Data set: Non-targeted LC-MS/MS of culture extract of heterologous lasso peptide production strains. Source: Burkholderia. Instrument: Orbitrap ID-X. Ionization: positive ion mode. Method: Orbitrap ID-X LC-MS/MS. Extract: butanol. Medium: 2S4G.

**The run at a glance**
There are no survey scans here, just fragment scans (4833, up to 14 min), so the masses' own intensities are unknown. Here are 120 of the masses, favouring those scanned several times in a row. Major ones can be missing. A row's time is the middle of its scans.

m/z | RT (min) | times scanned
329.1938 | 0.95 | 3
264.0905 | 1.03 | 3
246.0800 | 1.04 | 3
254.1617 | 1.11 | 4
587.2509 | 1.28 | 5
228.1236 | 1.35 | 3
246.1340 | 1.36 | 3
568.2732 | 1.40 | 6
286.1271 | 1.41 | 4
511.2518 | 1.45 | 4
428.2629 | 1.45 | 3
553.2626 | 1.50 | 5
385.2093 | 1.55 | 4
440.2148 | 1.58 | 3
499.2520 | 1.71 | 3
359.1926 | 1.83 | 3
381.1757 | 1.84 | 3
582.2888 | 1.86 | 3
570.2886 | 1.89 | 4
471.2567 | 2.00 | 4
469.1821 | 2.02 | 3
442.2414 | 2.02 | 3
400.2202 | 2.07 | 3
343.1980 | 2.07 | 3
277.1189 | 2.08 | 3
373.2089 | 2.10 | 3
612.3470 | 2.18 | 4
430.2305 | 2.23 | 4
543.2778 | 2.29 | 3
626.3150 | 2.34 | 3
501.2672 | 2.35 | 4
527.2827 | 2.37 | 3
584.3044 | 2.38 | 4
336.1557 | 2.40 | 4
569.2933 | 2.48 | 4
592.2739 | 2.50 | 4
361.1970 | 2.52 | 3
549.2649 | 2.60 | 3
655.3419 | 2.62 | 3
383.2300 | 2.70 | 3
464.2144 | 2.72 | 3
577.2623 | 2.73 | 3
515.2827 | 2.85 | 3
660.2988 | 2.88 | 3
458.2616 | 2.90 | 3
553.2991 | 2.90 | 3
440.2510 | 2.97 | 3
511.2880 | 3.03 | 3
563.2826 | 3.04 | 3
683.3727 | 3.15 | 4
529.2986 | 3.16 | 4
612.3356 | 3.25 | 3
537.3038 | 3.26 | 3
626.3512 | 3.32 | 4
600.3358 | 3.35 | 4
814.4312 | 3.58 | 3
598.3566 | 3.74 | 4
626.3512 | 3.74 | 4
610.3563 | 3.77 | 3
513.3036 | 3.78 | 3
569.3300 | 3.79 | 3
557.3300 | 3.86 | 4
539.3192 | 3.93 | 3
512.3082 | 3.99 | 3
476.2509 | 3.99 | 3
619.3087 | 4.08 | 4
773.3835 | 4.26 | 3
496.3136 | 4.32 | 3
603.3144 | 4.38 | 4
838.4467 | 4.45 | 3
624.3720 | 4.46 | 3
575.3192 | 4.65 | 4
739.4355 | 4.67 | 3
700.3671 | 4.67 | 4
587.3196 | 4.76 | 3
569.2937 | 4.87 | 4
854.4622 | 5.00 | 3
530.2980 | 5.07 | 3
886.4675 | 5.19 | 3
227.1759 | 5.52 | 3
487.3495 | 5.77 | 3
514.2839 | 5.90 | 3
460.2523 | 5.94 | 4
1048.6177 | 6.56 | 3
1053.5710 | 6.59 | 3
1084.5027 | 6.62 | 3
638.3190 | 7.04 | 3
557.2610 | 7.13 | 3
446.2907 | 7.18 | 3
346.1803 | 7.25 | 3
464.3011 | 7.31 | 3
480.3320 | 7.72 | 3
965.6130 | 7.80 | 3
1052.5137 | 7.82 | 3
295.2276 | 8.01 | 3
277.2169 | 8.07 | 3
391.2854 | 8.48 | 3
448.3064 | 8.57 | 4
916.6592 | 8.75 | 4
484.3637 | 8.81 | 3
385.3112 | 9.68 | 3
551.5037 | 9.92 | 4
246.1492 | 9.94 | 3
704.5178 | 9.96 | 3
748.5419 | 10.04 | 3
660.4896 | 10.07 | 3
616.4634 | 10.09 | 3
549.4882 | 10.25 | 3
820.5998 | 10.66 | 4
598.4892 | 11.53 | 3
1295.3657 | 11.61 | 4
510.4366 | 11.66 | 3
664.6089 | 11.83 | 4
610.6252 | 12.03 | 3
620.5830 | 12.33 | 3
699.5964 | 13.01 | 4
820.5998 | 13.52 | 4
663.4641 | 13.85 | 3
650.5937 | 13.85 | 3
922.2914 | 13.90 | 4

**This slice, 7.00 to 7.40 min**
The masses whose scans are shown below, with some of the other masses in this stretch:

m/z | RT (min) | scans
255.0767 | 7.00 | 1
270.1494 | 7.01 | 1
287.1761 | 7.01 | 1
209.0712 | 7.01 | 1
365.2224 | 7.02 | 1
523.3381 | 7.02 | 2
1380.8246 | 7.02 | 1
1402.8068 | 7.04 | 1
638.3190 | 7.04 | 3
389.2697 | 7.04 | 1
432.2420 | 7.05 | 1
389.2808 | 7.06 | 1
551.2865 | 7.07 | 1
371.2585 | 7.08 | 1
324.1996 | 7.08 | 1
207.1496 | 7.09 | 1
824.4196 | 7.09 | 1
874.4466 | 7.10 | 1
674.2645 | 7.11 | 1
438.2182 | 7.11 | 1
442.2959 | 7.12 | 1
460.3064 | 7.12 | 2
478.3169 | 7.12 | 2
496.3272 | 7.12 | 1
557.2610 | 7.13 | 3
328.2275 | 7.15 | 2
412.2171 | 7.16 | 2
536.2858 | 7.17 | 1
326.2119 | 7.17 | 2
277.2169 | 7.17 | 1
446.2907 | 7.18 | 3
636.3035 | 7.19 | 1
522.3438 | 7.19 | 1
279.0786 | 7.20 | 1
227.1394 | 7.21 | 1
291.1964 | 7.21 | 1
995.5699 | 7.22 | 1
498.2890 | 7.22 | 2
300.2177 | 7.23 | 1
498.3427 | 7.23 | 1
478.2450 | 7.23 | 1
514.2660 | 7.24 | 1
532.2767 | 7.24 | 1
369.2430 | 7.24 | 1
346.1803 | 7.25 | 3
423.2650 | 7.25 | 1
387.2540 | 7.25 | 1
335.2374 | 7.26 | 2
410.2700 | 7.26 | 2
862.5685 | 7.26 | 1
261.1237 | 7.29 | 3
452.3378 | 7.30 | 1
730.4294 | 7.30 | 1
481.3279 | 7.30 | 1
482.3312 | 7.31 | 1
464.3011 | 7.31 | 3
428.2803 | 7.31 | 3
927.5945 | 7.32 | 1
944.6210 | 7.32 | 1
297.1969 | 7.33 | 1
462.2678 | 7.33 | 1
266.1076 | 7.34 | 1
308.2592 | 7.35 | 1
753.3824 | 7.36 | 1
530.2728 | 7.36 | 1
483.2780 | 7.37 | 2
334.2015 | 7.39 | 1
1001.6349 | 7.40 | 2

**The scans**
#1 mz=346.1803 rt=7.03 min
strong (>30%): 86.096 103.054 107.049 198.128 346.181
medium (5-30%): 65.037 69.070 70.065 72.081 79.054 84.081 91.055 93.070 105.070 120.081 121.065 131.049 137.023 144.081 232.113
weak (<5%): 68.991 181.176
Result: The ion is C23H24NO2+. Estimated probability 0.99.
Peaks:
  m/z 69.070 C5H9+
  m/z 70.065 C4H8N+
  m/z 72.081 C4H10N+
  m/z 79.054 C6H7+
  m/z 84.081 C5H10N+
  m/z 86.096 C5H12N+
  m/z 91.055 C7H7+
  m/z 93.070 C7H9+
  m/z 103.054 C8H7+
  m/z 105.070 C8H9+
  m/z 107.049 C7H7O+
  m/z 120.081 C8H10N+
  m/z 121.065 C8H9O+
  m/z 131.049 C9H7O+
  m/z 144.081 C10H10N+
  m/z 198.128 C14H16N+ loss of C9H8O2
  m/z 232.113 C17H14N+ loss of C6H10O2
  m/z 346.181 C23H24NO2+ (precursor)

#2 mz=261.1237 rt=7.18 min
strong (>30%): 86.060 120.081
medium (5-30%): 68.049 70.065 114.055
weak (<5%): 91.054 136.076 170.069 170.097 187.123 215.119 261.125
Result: Formula C14H16N2O3, ion [M+H]+. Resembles cyclo(Phe-4-Hyp) (O=C1NC(Cc2ccccc2)C(=O)N2CC(O)CC12) but not peak for peak; possibly an isomer.
Peaks:
  m/z 68.049 C4H6N+ loss of C10H11NO3
  m/z 70.065 C4H8N+ loss of C10H9NO3
  m/z 86.060 C4H8NO+ loss of C10H9NO2
  m/z 91.054 C7H7+ loss of C7H10N2O3
  m/z 114.055 C5H8NO2+ loss of C9H9NO
  m/z 120.081 C8H10N+ loss of C6H7NO3
  m/z 187.123 C12H15N2+ loss of C2H2O3
  m/z 215.119 C13H15N2O+ loss of CH2O2
  m/z 261.125 C14H17N2O3+ (precursor)

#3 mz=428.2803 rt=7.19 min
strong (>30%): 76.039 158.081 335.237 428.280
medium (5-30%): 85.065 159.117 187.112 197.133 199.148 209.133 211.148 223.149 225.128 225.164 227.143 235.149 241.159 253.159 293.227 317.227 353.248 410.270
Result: The ion is C26H38NO4+. Estimated probability 1.00. Class: Steroids and steroid derivatives.
Peaks:
  m/z 76.039 C2H6NO2+
  m/z 85.065 C5H9O+
  m/z 158.081 C7H12NO3+
  m/z 159.117 C12H15+
  m/z 187.112 C13H15O+
  m/z 197.133 C15H17+
  m/z 199.148 C15H19+
  m/z 209.133 C16H17+
  m/z 211.148 C16H19+
  m/z 223.149 C17H19+
  m/z 225.128 C16H17O+
  m/z 225.164 C17H21+
  m/z 227.143 C16H19O+
  m/z 235.149 C18H19+ loss of C8H19NO4
  m/z 241.159 C17H21O+ loss of C9H17NO3
  m/z 253.159 C18H21O+ loss of C8H17NO3
  m/z 293.227 C22H29+ loss of C4H9NO4
  m/z 317.227 C24H29+
  m/z 335.237 C24H31O+ loss of C2H7NO3
  m/z 353.248 C24H33O2+ loss of C2H5NO2
  m/z 410.270 C26H36NO3+ loss of H2O
  m/z 428.280 C26H38NO4+ (precursor)

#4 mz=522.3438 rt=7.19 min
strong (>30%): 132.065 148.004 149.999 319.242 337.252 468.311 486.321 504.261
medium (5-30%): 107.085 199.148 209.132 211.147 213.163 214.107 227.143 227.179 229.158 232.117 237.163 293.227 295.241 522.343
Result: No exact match. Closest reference: Ala-CA, CC(NC(=O)CCC(C)C1CCC2C3C(O)CC4CC(O)CCC4(C)C3CC(O)C12C)C(=O)O ([M+H]+ 480.3320), shifted by +42.0106 (+C2H2O). Likely C29H47NO7, observed as [M+H]+. The scaffold is a hypothesis.
Peaks:
  m/z 107.085 C8H11+
  m/z 132.065 C5H10NO3+
  m/z 199.148 C15H19+
  m/z 209.132 C16H17+
  m/z 213.163 C16H21+
  m/z 214.107 C10H16NO4+
  m/z 227.143 C16H19O+
  m/z 227.179 C17H23+
  m/z 237.163 C18H21+
  m/z 295.241 C22H31+
  m/z 468.311 C29H42NO4+ loss of 3 H2O
  m/z 486.321 C29H44NO5+ loss of 2 H2O
  m/z 522.343 C29H48NO7+ (precursor)

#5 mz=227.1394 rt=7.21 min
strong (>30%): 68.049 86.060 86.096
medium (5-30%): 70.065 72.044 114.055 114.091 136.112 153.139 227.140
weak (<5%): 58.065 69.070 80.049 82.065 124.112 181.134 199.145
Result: Tentative: cyclo(L-Leu-L-4-Hyp) (C11H18N2O3, [M+H]+), CC(C)CC1NC(=O)C2CC(O)CN2C1=O, or a close isomer. (Carboxylic acids and derivatives).
Peaks:
  m/z 58.065 C3H8N+ loss of C8H11NO3
  m/z 68.049 C4H6N+ loss of C7H13NO3
  m/z 69.070 C5H9+ loss of C6H10N2O3
  m/z 70.065 C4H8N+ loss of C7H11NO3
  m/z 72.044 C3H6NO+ loss of C8H13NO2
  m/z 80.049 C5H6N+ loss of C6H13NO3
  m/z 82.065 C5H8N+ loss of C6H11NO3
  m/z 86.060 C4H8NO+ loss of C7H11NO2
  m/z 86.096 C5H12N+ loss of C6H7NO3
  m/z 114.055 C5H8NO2+ loss of C6H11NO
  m/z 114.091 C6H12NO+ loss of C5H7NO2
  m/z 124.112 C8H14N+ loss of C3H5NO3
  m/z 136.112 C9H14N+ loss of C2H5NO3
  m/z 153.139 C9H17N2+ loss of C2H2O3
  m/z 181.134 C10H17N2O+ loss of CH2O2
  m/z 199.145 C10H19N2O2+ loss of CO
  m/z 227.140 C11H19N2O3+ (precursor)

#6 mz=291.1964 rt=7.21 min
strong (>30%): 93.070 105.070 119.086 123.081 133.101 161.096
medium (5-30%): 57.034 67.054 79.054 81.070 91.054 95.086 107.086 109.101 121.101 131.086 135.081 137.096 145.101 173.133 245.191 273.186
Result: The ion is C18H27O3+. Estimated probability 1.00.
Peaks:
  m/z 57.034 C3H5O+
  m/z 67.054 C5H7+
  m/z 79.054 C6H7+
  m/z 81.070 C6H9+
  m/z 91.054 C7H7+
  m/z 93.070 C7H9+ loss of C11H18O3
  m/z 95.086 C7H11+ loss of C11H16O3
  m/z 105.070 C8H9+ loss of C10H18O3
  m/z 107.086 C8H11+ loss of C10H16O3
  m/z 109.101 C8H13+ loss of C10H14O3
  m/z 119.086 C9H11+ loss of C9H16O3
  m/z 121.101 C9H13+ loss of C9H14O3
  m/z 123.081 C8H11O+ loss of C10H16O2
  m/z 131.086 C10H11+ loss of C8H16O3
  m/z 133.101 C10H13+ loss of C8H14O3
  m/z 135.081 C9H11O+ loss of C9H16O2
  m/z 137.096 C9H13O+ loss of C9H14O2
  m/z 145.101 C11H13+ loss of C7H14O3
  m/z 161.096 C11H13O+ loss of C7H14O2
  m/z 173.133 C13H17+ loss of C5H10O3
  m/z 245.191 C17H25O+ loss of CH2O2
  m/z 273.186 C18H25O2+ loss of H2O

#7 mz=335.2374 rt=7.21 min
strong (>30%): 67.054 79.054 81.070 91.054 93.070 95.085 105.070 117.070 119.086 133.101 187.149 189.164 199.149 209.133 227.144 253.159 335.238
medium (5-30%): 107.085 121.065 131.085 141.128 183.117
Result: Level 4: C24H31O+.
Peaks:
  m/z 67.054 C5H7+
  m/z 79.054 C6H7+
  m/z 81.070 C6H9+
  m/z 91.054 C7H7+
  m/z 93.070 C7H9+
  m/z 95.085 C7H11+
  m/z 105.070 C8H9+
  m/z 107.085 C8H11+
  m/z 117.070 C9H9+
  m/z 119.086 C9H11+
  m/z 121.065 C8H9O+
  m/z 131.085 C10H11+
  m/z 133.101 C10H13+
  m/z 141.128 C9H17O+ loss of C15H14
  m/z 183.117 C14H15+ loss of C10H16O
  m/z 187.149 C14H19+ loss of C10H12O
  m/z 189.164 C14H21+ loss of C10H10O
  m/z 199.149 C15H19+ loss of C9H12O
  m/z 209.133 C16H17+ loss of C8H14O
  m/z 227.144 C16H19O+ loss of C8H12
  m/z 253.159 C18H21O+ loss of C6H10
  m/z 335.238 C24H31O+ (precursor)

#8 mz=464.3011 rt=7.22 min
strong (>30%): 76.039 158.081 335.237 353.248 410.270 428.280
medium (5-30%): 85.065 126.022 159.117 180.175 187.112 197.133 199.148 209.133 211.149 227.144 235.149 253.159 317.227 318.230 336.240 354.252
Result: Level 3: related to the [M+H]+ ion of glycocholic acid, CC(CCC(O)=NCC(=O)O)C1CCC2C3C(O)CC4CC(O)CCC4(C)C3CC(O)C12C, with -H2 (-2.0157 Da). Formula C26H41NO6, [M+H]+. Treat the relationship as a lead only.
Peaks:
  m/z 76.039 C2H6NO2+
  m/z 158.081 C7H12NO3+
  m/z 159.117 C12H15+
  m/z 197.133 C15H17+
  m/z 199.148 C15H19+
  m/z 209.133 C16H17+
  m/z 211.149 C16H19+
  m/z 227.144 C16H19O+
  m/z 235.149 C18H19+
  m/z 253.159 C18H21O+
  m/z 317.227 C24H29+
  m/z 335.237 C24H31O+
  m/z 353.248 C24H33O2+
  m/z 410.270 C26H36NO3+ loss of 3 H2O
  m/z 428.280 C26H38NO4+ loss of 2 H2O

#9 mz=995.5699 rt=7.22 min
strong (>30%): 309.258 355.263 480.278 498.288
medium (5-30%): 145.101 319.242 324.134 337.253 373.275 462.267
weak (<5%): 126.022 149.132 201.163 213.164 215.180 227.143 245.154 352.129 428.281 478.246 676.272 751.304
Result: The ion is C52H87N2O12S2+. This ion alone may not settle the call. Estimated probability 0.90.
Peaks:
  m/z 145.101 C11H13+
  m/z 245.154 C16H21O2+
  m/z 309.258 C23H33+
  m/z 355.263 C24H35O2+
  m/z 373.275 C24H37O3+
  m/z 462.267 C26H40NO4S+
  m/z 480.278 C26H42NO5S+
  m/z 498.288 C26H44NO6S+

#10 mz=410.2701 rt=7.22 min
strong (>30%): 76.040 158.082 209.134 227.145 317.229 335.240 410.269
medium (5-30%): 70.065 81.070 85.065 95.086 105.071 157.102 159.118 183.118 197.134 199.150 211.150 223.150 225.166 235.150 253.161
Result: Tentative composition C26H36NO3+. This ion alone may not settle the call.

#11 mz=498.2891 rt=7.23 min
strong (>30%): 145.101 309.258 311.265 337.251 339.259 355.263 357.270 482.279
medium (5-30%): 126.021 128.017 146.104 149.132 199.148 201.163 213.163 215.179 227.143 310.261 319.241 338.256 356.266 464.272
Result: Likely formula C26H43NO6S ([M+H]+, ion C26H44NO6S+). Estimated probability 0.92.
Peaks:
  m/z 126.021 C2H8NO3S+
  m/z 128.017 C5H6NOS+
  m/z 145.101 C11H13+
  m/z 149.132 C11H17+
  m/z 199.148 C15H19+
  m/z 201.163 C15H21+
  m/z 213.163 C16H21+
  m/z 215.179 C16H23+
  m/z 227.143 C16H19O+
  m/z 309.258 C23H33+
  m/z 319.241 C24H31+
  m/z 337.251 C24H33O+
  m/z 355.263 C24H35O2+
Ranked candidates for C26H43NO6S [M+H]+:
  CC(CCC(=O)NCCS(=O)(=O)O)C1CCC2C3CCC4CC(O)CCC4(C)C3CC(=O)C12C (in silico) (16%)
  other (84%)

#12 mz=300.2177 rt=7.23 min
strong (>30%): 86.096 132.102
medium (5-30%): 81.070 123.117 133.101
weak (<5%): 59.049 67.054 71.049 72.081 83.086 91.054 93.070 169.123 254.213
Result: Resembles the [M+H]+ spectrum of FA 10:2 amide of leucine (m/z 282.2064); the precursor differs by +H2O. Ion formula C16H30NO4+. Most simply water added: a hydrated form, or a less dehydrated ion of the same compound, position undetermined. The formula is firmer than the structure.
Peaks:
  m/z 67.054 C5H7+
  m/z 81.070 C6H9+
  m/z 83.086 C6H11+
  m/z 86.096 C5H12N+
  m/z 91.054 C7H7+
  m/z 93.070 C7H9+
  m/z 123.117 C9H15+ loss of C7H15NO4
  m/z 132.102 C6H14NO2+ loss of C10H16O2
  m/z 133.101 C10H13+
  m/z 169.123 C10H17O2+ loss of C6H13NO2

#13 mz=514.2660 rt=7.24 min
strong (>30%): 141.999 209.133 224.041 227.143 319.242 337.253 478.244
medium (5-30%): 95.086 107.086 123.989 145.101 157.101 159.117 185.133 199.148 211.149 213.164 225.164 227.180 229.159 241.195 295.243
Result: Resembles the [M+H-H2O]+ spectrum of Taurocholic acid (CC(CCC(=O)NCCS(=O)(=O)O)C1CCC2C3C(O)CC4CC(O)CCC4(C)C3CC(O)C12C, m/z 498.2884); the precursor differs by +S -O. Ion formula C26H44NO5S2+. The link is tentative.
Peaks:
  m/z 141.999 C2H8NO2S2+
  m/z 145.101 C11H13+
  m/z 157.101 C12H13+
  m/z 159.117 C12H15+
  m/z 185.133 C14H17+
  m/z 199.148 C15H19+
  m/z 209.133 C16H17+
  m/z 211.149 C16H19+
  m/z 213.164 C16H21+
  m/z 224.041 C7H14NO3S2+
  m/z 225.164 C17H21+
  m/z 227.143 C16H19O+
  m/z 227.180 C17H23+
  m/z 229.159 C16H21O+
  m/z 241.195 C18H25+
  m/z 295.243 C22H31+
  m/z 319.242 C24H31+
  m/z 337.253 C24H33O+
  m/z 478.244 C26H40NO3S2+ loss of 2 H2O

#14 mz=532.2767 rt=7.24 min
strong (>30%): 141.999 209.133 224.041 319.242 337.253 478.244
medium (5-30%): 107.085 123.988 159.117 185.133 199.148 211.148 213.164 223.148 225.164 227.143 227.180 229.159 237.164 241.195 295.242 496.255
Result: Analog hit: Taurocholic acid | CC(CCC(=O)NCCS(=O)(=O)O)C1CCC2C3C(O)CC4CC(O)CCC4(C)C3CC(O)C12C | [M+H]+ | delta +15.9772 | +S -O. That gives C26H45NO6S2 ([M+H]+).
Peaks:
  m/z 107.085 C8H11+
  m/z 141.999 C2H8NO2S2+
  m/z 159.117 C12H15+
  m/z 185.133 C14H17+
  m/z 199.148 C15H19+
  m/z 209.133 C16H17+
  m/z 211.148 C16H19+
  m/z 213.164 C16H21+
  m/z 223.148 C17H19+
  m/z 224.041 C7H14NO3S2+
  m/z 225.164 C17H21+
  m/z 227.143 C16H19O+
  m/z 227.180 C17H23+
  m/z 229.159 C16H21O+
  m/z 237.164 C18H21+
  m/z 241.195 C18H25+
  m/z 319.242 C24H31+
  m/z 337.253 C24H33O+
  m/z 478.244 C26H40NO3S2+ loss of 3 H2O

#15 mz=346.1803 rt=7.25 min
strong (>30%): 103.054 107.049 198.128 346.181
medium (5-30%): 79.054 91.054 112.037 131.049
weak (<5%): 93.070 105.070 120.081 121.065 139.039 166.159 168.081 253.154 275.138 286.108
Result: The ion is C23H24NO2+. Estimated probability 0.99.
Peaks:
  m/z 79.054 C6H7+
  m/z 91.054 C7H7+
  m/z 103.054 C8H7+
  m/z 105.070 C8H9+
  m/z 107.049 C7H7O+
  m/z 121.065 C8H9O+
  m/z 131.049 C9H7O+
  m/z 198.128 C14H16N+ loss of C9H8O2
  m/z 346.181 C23H24NO2+ (precursor)

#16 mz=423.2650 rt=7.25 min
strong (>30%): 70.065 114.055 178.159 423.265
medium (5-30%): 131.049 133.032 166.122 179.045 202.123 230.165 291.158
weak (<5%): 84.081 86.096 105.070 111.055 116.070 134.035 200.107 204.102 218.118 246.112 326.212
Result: The ion is C26H35N2O3+. Estimated probability 0.99.
Peaks:
  m/z 70.065 C4H8N+
  m/z 84.081 C5H10N+
  m/z 86.096 C5H12N+
  m/z 105.070 C8H9+
  m/z 114.055 C5H8NO2+
  m/z 131.049 C9H7O+
  m/z 166.122 C10H16NO+
  m/z 178.159 C12H20N+
  m/z 179.045 C8H7N2O3+
  m/z 200.107 C13H14NO+
  m/z 202.123 C13H16NO+
  m/z 204.102 C12H14NO2+
  m/z 218.118 C13H16NO2+
  m/z 246.112 C14H16NO3+ loss of C12H19N
  m/z 326.212 C21H28NO2+ loss of C5H7NO
  m/z 423.265 C26H35N2O3+ (precursor)

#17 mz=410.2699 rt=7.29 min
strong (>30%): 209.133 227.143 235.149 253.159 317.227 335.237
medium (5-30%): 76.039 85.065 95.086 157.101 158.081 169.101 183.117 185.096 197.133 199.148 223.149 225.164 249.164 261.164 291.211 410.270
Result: Tentative composition C26H36NO3+. Estimated probability 0.77.
Peaks:
  m/z 76.039 C2H6NO2+
  m/z 85.065 C5H9O+
  m/z 95.086 C7H11+
  m/z 157.101 C12H13+
  m/z 158.081 C7H12NO3+
  m/z 169.101 C13H13+
  m/z 183.117 C14H15+
  m/z 185.096 C13H13O+
  m/z 197.133 C15H17+
  m/z 199.148 C15H19+
  m/z 209.133 C16H17+
  m/z 223.149 C17H19+ loss of C9H17NO3
  m/z 225.164 C17H21+ loss of C9H15NO3
  m/z 227.143 C16H19O+ loss of C10H17NO2
  m/z 235.149 C18H19+ loss of C8H17NO3
  m/z 249.164 C19H21+ loss of C7H15NO3
  m/z 253.159 C18H21O+ loss of C8H15NO2
  m/z 261.164 C20H21+ loss of C6H15NO3
  m/z 291.211 C22H27+ loss of C4H9NO3
  m/z 317.227 C24H29+ loss of C2H7NO3
  m/z 335.237 C24H31O+ loss of C2H5NO2
  m/z 410.270 C26H36NO3+ (precursor)

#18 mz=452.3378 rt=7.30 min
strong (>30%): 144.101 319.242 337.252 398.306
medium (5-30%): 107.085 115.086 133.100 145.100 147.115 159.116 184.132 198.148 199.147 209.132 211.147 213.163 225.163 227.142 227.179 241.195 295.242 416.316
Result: Likely formula C26H45NO5 ([M+H]+, ion C26H46NO5+). Estimated probability 0.96. Class: Steroids and steroid derivatives.
Peaks:
  m/z 107.085 C8H11+
  m/z 133.100 C10H13+
  m/z 144.101 C7H14NO2+
  m/z 145.100 C11H13+
  m/z 159.116 C12H15+
  m/z 184.132 C10H18NO2+
  m/z 198.148 C11H20NO2+
  m/z 199.147 C15H19+
  m/z 209.132 C16H17+
  m/z 213.163 C16H21+
  m/z 227.142 C16H19O+
  m/z 241.195 C18H25+
  m/z 319.242 C24H31+
  m/z 337.252 C24H33O+
  m/z 398.306 C26H40NO2+ loss of 3 H2O
  m/z 416.316 C26H42NO3+ loss of 2 H2O

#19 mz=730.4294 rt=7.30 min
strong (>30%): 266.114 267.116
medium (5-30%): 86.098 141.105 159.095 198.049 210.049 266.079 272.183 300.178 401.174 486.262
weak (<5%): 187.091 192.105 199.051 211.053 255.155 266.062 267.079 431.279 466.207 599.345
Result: Likely formula C40H55N7O6 ([M+H]+, ion C40H56N7O6+). This scan alone may not settle the call. Estimated probability 0.79.
Peaks:
  m/z 210.049 C6H6N6O3+•
  m/z 266.079 C12H8N7O+
  m/z 266.114 C12H16N3O4+
  m/z 267.116 C21H15+
  m/z 272.183 C10H22N7O2+
  m/z 300.178 C11H22N7O3+

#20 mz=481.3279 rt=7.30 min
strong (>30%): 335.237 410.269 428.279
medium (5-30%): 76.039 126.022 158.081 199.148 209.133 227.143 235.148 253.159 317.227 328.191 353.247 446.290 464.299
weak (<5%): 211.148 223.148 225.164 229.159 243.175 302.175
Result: Elutes with scan 8, and together they fit one molecule, C26H41NO6, as [M+H]+ there and [M+NH4]+ here. [M+NH4]+ of C26H41NO6; best candidate, uncertain: 7-oxo-glycodeoxycholate, CC(CCC(=O)NCC(=O)O)C1CCC2C3C(=O)CC4CC(O)CCC4(C)C3CC(O)C12C. Estimated probability 0.59. Class: Steroids and steroid derivatives.
Peaks:
  m/z 76.039 C2H6NO2+
  m/z 158.081 C7H12NO3+
  m/z 199.148 C15H19+
  m/z 209.133 C16H17+
  m/z 227.143 C16H19O+
  m/z 229.159 C16H21O+
  m/z 235.148 C18H19+
  m/z 253.159 C18H21O+
  m/z 317.227 C24H29+
  m/z 335.237 C24H31O+
  m/z 353.247 C24H33O2+
  m/z 410.269 C26H36NO3+
  m/z 428.279 C26H38NO4+ loss of 2 H2O + NH3
  m/z 446.290 C26H40NO5+ loss of H2O + NH3
  m/z 464.299 C26H42NO6+ loss of NH3
Ranked candidates for C26H41NO6 [M+NH4]+:
  7-oxo-glycodeoxycholate, CC(CCC(=O)NCC(=O)O)C1CCC2C3C(=O)CC4CC(O)CCC4(C)C3CC(O)C12C (59%)
  other (41%)

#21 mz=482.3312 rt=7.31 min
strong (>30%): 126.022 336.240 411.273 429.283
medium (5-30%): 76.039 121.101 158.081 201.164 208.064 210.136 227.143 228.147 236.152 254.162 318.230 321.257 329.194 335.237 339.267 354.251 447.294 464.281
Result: [M+NH4]+ of C26H41NO6; best candidate, uncertain: 7-oxo-glycodeoxycholate, CC(CCC(=O)NCC(=O)O)C1CCC2C3C(=O)CC4CC(O)CCC4(C)C3CC(O)C12C. The selected precursor is its M+1 isotope peak. Estimated probability 0.55.

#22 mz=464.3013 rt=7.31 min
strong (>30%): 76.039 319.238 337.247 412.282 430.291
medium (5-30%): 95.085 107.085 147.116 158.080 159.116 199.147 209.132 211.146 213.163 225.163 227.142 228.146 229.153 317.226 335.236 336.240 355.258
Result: Comes out with scan 20, and the two masses fit one molecule, C26H41NO6, as [M+NH4]+ there and [M+H]+ here. The ion is then C26H42NO6+.
Peaks:
  m/z 76.039 C2H6NO2+
  m/z 95.085 C7H11+
  m/z 107.085 C8H11+
  m/z 147.116 C11H15+
  m/z 158.080 C7H12NO3+
  m/z 159.116 C12H15+
  m/z 209.132 C16H17+
  m/z 227.142 C16H19O+
  m/z 317.226 C24H29+
  m/z 335.236 C24H31O+
  m/z 412.282 C23H40O6+•
Ranked candidates for C26H41NO6 [M+H]+:
  7-oxo-glycodeoxycholate, CC(CCC(=O)NCC(=O)O)C1CCC2C3C(=O)CC4CC(O)CCC4(C)C3CC(O)C12C (44%)
  other (56%)

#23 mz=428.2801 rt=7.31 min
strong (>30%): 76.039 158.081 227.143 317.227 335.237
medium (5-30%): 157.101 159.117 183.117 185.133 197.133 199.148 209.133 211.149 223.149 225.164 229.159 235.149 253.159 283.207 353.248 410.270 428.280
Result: Appears at about the same time as scan 8, and together they fit one molecule, C26H41NO6, as [M+H]+ there and [M+H-2H2O]+ here. The ion is then C26H38NO4+.
Peaks:
  m/z 76.039 C2H6NO2+
  m/z 157.101 C12H13+
  m/z 158.081 C7H12NO3+
  m/z 159.117 C12H15+
  m/z 183.117 C14H15+
  m/z 185.133 C14H17+
  m/z 197.133 C15H17+
  m/z 199.148 C15H19+
  m/z 209.133 C16H17+
  m/z 211.149 C16H19+
  m/z 223.149 C17H19+
  m/z 225.164 C17H21+
  m/z 227.143 C16H19O+
  m/z 229.159 C16H21O+ loss of C10H17NO3
  m/z 235.149 C18H19+ loss of C8H19NO4
  m/z 253.159 C18H21O+ loss of C8H17NO3
  m/z 283.207 C20H27O+ loss of C6H11NO3
  m/z 317.227 C24H29+
  m/z 335.237 C24H31O+ loss of C2H7NO3
  m/z 353.248 C24H33O2+ loss of C2H5NO2
  m/z 410.270 C26H36NO3+ loss of H2O
  m/z 428.280 C26H38NO4+ (precursor)

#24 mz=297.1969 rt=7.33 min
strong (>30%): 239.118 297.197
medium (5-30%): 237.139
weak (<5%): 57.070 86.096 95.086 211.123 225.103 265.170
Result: The ion is C19H25N2O+. Estimated probability 0.99.
Peaks:
  m/z 211.123 C14H15N2+ loss of C5H10O
  m/z 225.103 C14H13N2O+ loss of C5H12
  m/z 237.139 C16H17N2+ loss of C3H8O
  m/z 239.118 C15H15N2O+ loss of C4H10
  m/z 297.197 C19H25N2O+ (precursor)

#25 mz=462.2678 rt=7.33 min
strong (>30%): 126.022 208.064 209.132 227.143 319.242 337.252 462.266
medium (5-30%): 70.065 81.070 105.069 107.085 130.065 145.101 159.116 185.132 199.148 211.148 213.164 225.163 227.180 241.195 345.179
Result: Tentative composition C26H40NO4S+. Estimated probability 0.64.
Peaks:
  m/z 70.065 C4H8N+
  m/z 81.070 C6H9+
  m/z 105.069 C8H9+
  m/z 107.085 C8H11+
  m/z 126.022 C2H8NO3S+
  m/z 130.065 C9H8N+
  m/z 145.101 C11H13+
  m/z 159.116 C12H15+
  m/z 185.132 C14H17+
  m/z 199.148 C15H19+
  m/z 208.064 C7H14NO4S+
  m/z 209.132 C16H17+
  m/z 211.148 C16H19+
  m/z 213.164 C16H21+
  m/z 225.163 C17H21+
  m/z 227.143 C16H19O+
  m/z 227.180 C17H23+
  m/z 241.195 C18H25+
  m/z 319.242 C24H31+
  m/z 337.252 C24H33O+ loss of C2H7NO3S
  m/z 462.266 C26H40NO4S+ (precursor)

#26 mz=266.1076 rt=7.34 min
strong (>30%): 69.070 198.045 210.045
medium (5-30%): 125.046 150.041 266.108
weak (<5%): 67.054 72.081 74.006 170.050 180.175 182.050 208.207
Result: Likely formula C11H15N5OS ([M+H]+, ion C11H16N5OS+). Estimated probability 0.96. Class: Imidazopyrimidines.
Peaks:
  m/z 69.070 C5H9+ loss of C6H7N5OS
  m/z 125.046 C4H5N4O+ loss of C7H11NS
  m/z 150.041 C5H4N5O+ loss of C6H12S
  m/z 170.050 C5H8N5S+ loss of C6H8O
  m/z 198.045 C6H8N5OS+ loss of C5H8
  m/z 210.045 C7H8N5OS+ loss of C4H8
  m/z 266.108 C11H16N5OS+ (precursor)
Ranked candidates for C11H15N5OS [M+H]+:
  CSc1nc(NCC=C(C)C)c2[nH]c(=O)[nH]c2n1 (in silico) (14%)
  other (86%)

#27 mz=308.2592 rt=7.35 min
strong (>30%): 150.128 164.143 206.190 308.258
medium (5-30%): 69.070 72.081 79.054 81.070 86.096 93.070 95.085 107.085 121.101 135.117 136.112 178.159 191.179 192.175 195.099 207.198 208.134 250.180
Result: The ion is C19H34NO2+. Estimated probability 0.99.
Peaks:
  m/z 69.070 C5H9+
  m/z 72.081 C4H10N+
  m/z 79.054 C6H7+
  m/z 81.070 C6H9+
  m/z 86.096 C5H12N+
  m/z 93.070 C7H9+
  m/z 95.085 C7H11+
  m/z 107.085 C8H11+
  m/z 121.101 C9H13+ loss of C10H21NO2
  m/z 135.117 C10H15+ loss of C9H19NO2
  m/z 136.112 C9H14N+ loss of C10H20O2
  m/z 150.128 C10H16N+ loss of C9H18O2
  m/z 164.143 C11H18N+ loss of C8H16O2
  m/z 178.159 C12H20N+ loss of C7H14O2
  m/z 191.179 C14H23+ loss of C5H11NO2
  m/z 192.175 C13H22N+ loss of C6H12O2
  m/z 206.190 C14H24N+ loss of C5H10O2
  m/z 208.134 C12H18NO2+ loss of C7H16
  m/z 250.180 C15H24NO2+ loss of C4H10
  m/z 308.258 C19H34NO2+ (precursor)

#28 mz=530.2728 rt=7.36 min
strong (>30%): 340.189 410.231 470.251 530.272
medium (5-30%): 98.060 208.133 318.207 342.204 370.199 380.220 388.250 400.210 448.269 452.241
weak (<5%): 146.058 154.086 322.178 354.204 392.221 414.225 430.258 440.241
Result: [M+Na]+ of C27H41NO8; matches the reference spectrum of CC(=O)OC(C)C=CC(=O)NC1CC(C)C(CC=C(C)C=CC2OC(C)(O)CC3(CO3)C2O)OC1C.
Peaks:
  m/z 98.060 C5H8NO+
  m/z 146.058 C7H9NNaO+
  m/z 154.086 C8H12NO2+
  m/z 208.133 C12H18NO2+
  m/z 318.207 C19H28NO3+
  m/z 322.178 C19H25NNaO2+
  m/z 340.189 C19H27NNaO3+ loss of C8H14O5
  m/z 342.204 C19H29NNaO3+ loss of C8H12O5
  m/z 354.204 C20H29NNaO3+ loss of C7H12O5
  m/z 370.199 C20H29NNaO4+ loss of C7H12O4
  m/z 380.220 C22H31NNaO3+ loss of C5H10O5
  m/z 400.210 C21H31NNaO5+ loss of C6H10O3
  m/z 410.231 C23H33NNaO4+ loss of C4H8O4
  m/z 430.258 C25H36NO5+ loss of C2H5NaO3
  m/z 452.241 C25H35NNaO5+ loss of C2H6O3
  m/z 470.251 C25H37NNaO6+ loss of C2H4O2
  m/z 530.272 C27H41NNaO8+ (precursor)

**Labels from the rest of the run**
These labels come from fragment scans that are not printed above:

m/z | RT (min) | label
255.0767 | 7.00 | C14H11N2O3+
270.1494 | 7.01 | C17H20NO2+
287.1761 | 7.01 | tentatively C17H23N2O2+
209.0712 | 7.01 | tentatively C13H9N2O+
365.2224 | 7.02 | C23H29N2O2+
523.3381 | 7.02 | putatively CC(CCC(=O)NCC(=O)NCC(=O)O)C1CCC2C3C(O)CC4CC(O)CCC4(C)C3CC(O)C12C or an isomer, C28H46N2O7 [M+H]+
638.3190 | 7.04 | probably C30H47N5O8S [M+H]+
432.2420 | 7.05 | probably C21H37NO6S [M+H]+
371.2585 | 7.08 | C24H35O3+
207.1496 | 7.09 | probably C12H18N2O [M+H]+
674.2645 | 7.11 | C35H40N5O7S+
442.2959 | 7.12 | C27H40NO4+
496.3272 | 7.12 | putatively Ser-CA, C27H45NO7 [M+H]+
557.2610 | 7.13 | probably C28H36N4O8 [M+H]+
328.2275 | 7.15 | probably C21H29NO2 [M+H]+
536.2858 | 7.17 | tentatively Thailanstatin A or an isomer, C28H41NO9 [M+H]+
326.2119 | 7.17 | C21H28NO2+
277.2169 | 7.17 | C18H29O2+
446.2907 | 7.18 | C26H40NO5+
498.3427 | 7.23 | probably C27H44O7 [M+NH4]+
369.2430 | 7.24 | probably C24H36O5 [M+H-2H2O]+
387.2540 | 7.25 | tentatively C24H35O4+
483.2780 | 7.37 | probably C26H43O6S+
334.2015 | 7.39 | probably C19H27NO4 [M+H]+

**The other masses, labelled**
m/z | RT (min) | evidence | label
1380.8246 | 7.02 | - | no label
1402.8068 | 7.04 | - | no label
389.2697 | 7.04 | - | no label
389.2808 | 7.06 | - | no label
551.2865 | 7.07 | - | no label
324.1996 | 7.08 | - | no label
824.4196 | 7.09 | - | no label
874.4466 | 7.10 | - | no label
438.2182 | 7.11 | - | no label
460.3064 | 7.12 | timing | probably [M+H-2H2O]+ of the molecule that gives 496.3272 (putatively Ser-CA)
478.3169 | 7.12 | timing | probably [M+H-H2O]+ of the molecule that gives 496.3272 (putatively Ser-CA)
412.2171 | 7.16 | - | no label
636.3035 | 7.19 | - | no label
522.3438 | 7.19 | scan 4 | probably C29H47NO7 [M+H]+
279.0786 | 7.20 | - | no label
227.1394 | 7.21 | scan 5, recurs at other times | tentatively cyclo(L-Leu-L-4-Hyp) or an isomer, C11H18N2O3 [M+H]+ (perhaps background, or a peak's tail)
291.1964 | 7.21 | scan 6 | C18H27O3+
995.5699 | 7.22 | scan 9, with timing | probably [2M+H]+ of the molecule that gives 498.2890 (C26H43NO6S)
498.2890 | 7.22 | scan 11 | probably C26H43NO6S [M+H]+
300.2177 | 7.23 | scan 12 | C16H30NO4+
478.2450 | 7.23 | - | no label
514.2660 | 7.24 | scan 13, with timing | probably [M+H-H2O]+ of the molecule that gives 532.2767 (C26H45NO6S2)
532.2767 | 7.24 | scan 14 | probably C26H45NO6S2 [M+H]+
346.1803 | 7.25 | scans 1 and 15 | C23H24NO2+
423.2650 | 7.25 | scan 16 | C26H35N2O3+
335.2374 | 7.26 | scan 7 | C24H31O+
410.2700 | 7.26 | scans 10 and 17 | tentatively C26H36NO3+
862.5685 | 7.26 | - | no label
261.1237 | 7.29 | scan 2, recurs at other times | tentatively cyclo(Phe-4-Hyp) or an isomer, C14H16N2O3 [M+H]+ (perhaps background, or a peak's tail)
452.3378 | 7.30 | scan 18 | probably C26H45NO5 [M+H]+
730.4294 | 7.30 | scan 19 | probably C40H55N7O6 [M+H]+
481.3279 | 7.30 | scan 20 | tentatively 7-oxo-glycodeoxycholate, C26H41NO6 [M+NH4]+
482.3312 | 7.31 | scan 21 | perhaps an isotope peak of C26H45N2O6+
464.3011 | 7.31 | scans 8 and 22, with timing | probably [M+H]+ of the molecule that gives 481.3279 (tentatively 7-oxo-glycodeoxycholate)
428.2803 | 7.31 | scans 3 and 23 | C26H38NO4+
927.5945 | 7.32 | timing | probably [2M+H]+ of the molecule that gives 481.3279 (tentatively 7-oxo-glycodeoxycholate)
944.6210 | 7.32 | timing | probably [2M+NH4]+ of the molecule that gives 481.3279 (tentatively 7-oxo-glycodeoxycholate)
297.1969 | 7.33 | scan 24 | C19H25N2O+
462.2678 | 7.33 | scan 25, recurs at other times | tentatively C26H40NO4S+ (perhaps background, or a peak's tail)
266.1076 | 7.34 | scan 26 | probably C11H15N5OS [M+H]+
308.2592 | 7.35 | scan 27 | C19H34NO2+
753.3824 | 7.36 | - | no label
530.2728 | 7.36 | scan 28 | putatively CC(=O)OC(C)C=CC(=O)NC1CC(C)C(CC=C(C)C=CC2OC(C)(O)CC3(CO3)C2O)OC1C, C27H41NO8 [M+Na]+
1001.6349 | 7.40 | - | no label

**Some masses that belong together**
- At 7.12 min, 3 masses probably come from one molecule, putatively Ser-CA (C27H45NO7): 496.3272 [M+H]+, 478.3169 [M+H-H2O]+ and 460.3064 [M+H-2H2O]+.
- At 7.22 min, 2 masses probably come from one molecule, C26H43NO6S: 498.2890 [M+H]+ and 995.5699 [2M+H]+.
- At 7.24 min, 2 masses probably come from one molecule, C26H45NO6S2: 532.2767 [M+H]+ and 514.2660 [M+H-H2O]+.
- At 7.30 min, 4 masses probably come from one molecule, tentatively 7-oxo-glycodeoxycholate (C26H41NO6): 481.3279 [M+NH4]+, 464.3011 [M+H]+, 927.5945 [2M+H]+ and 944.6210 [2M+NH4]+.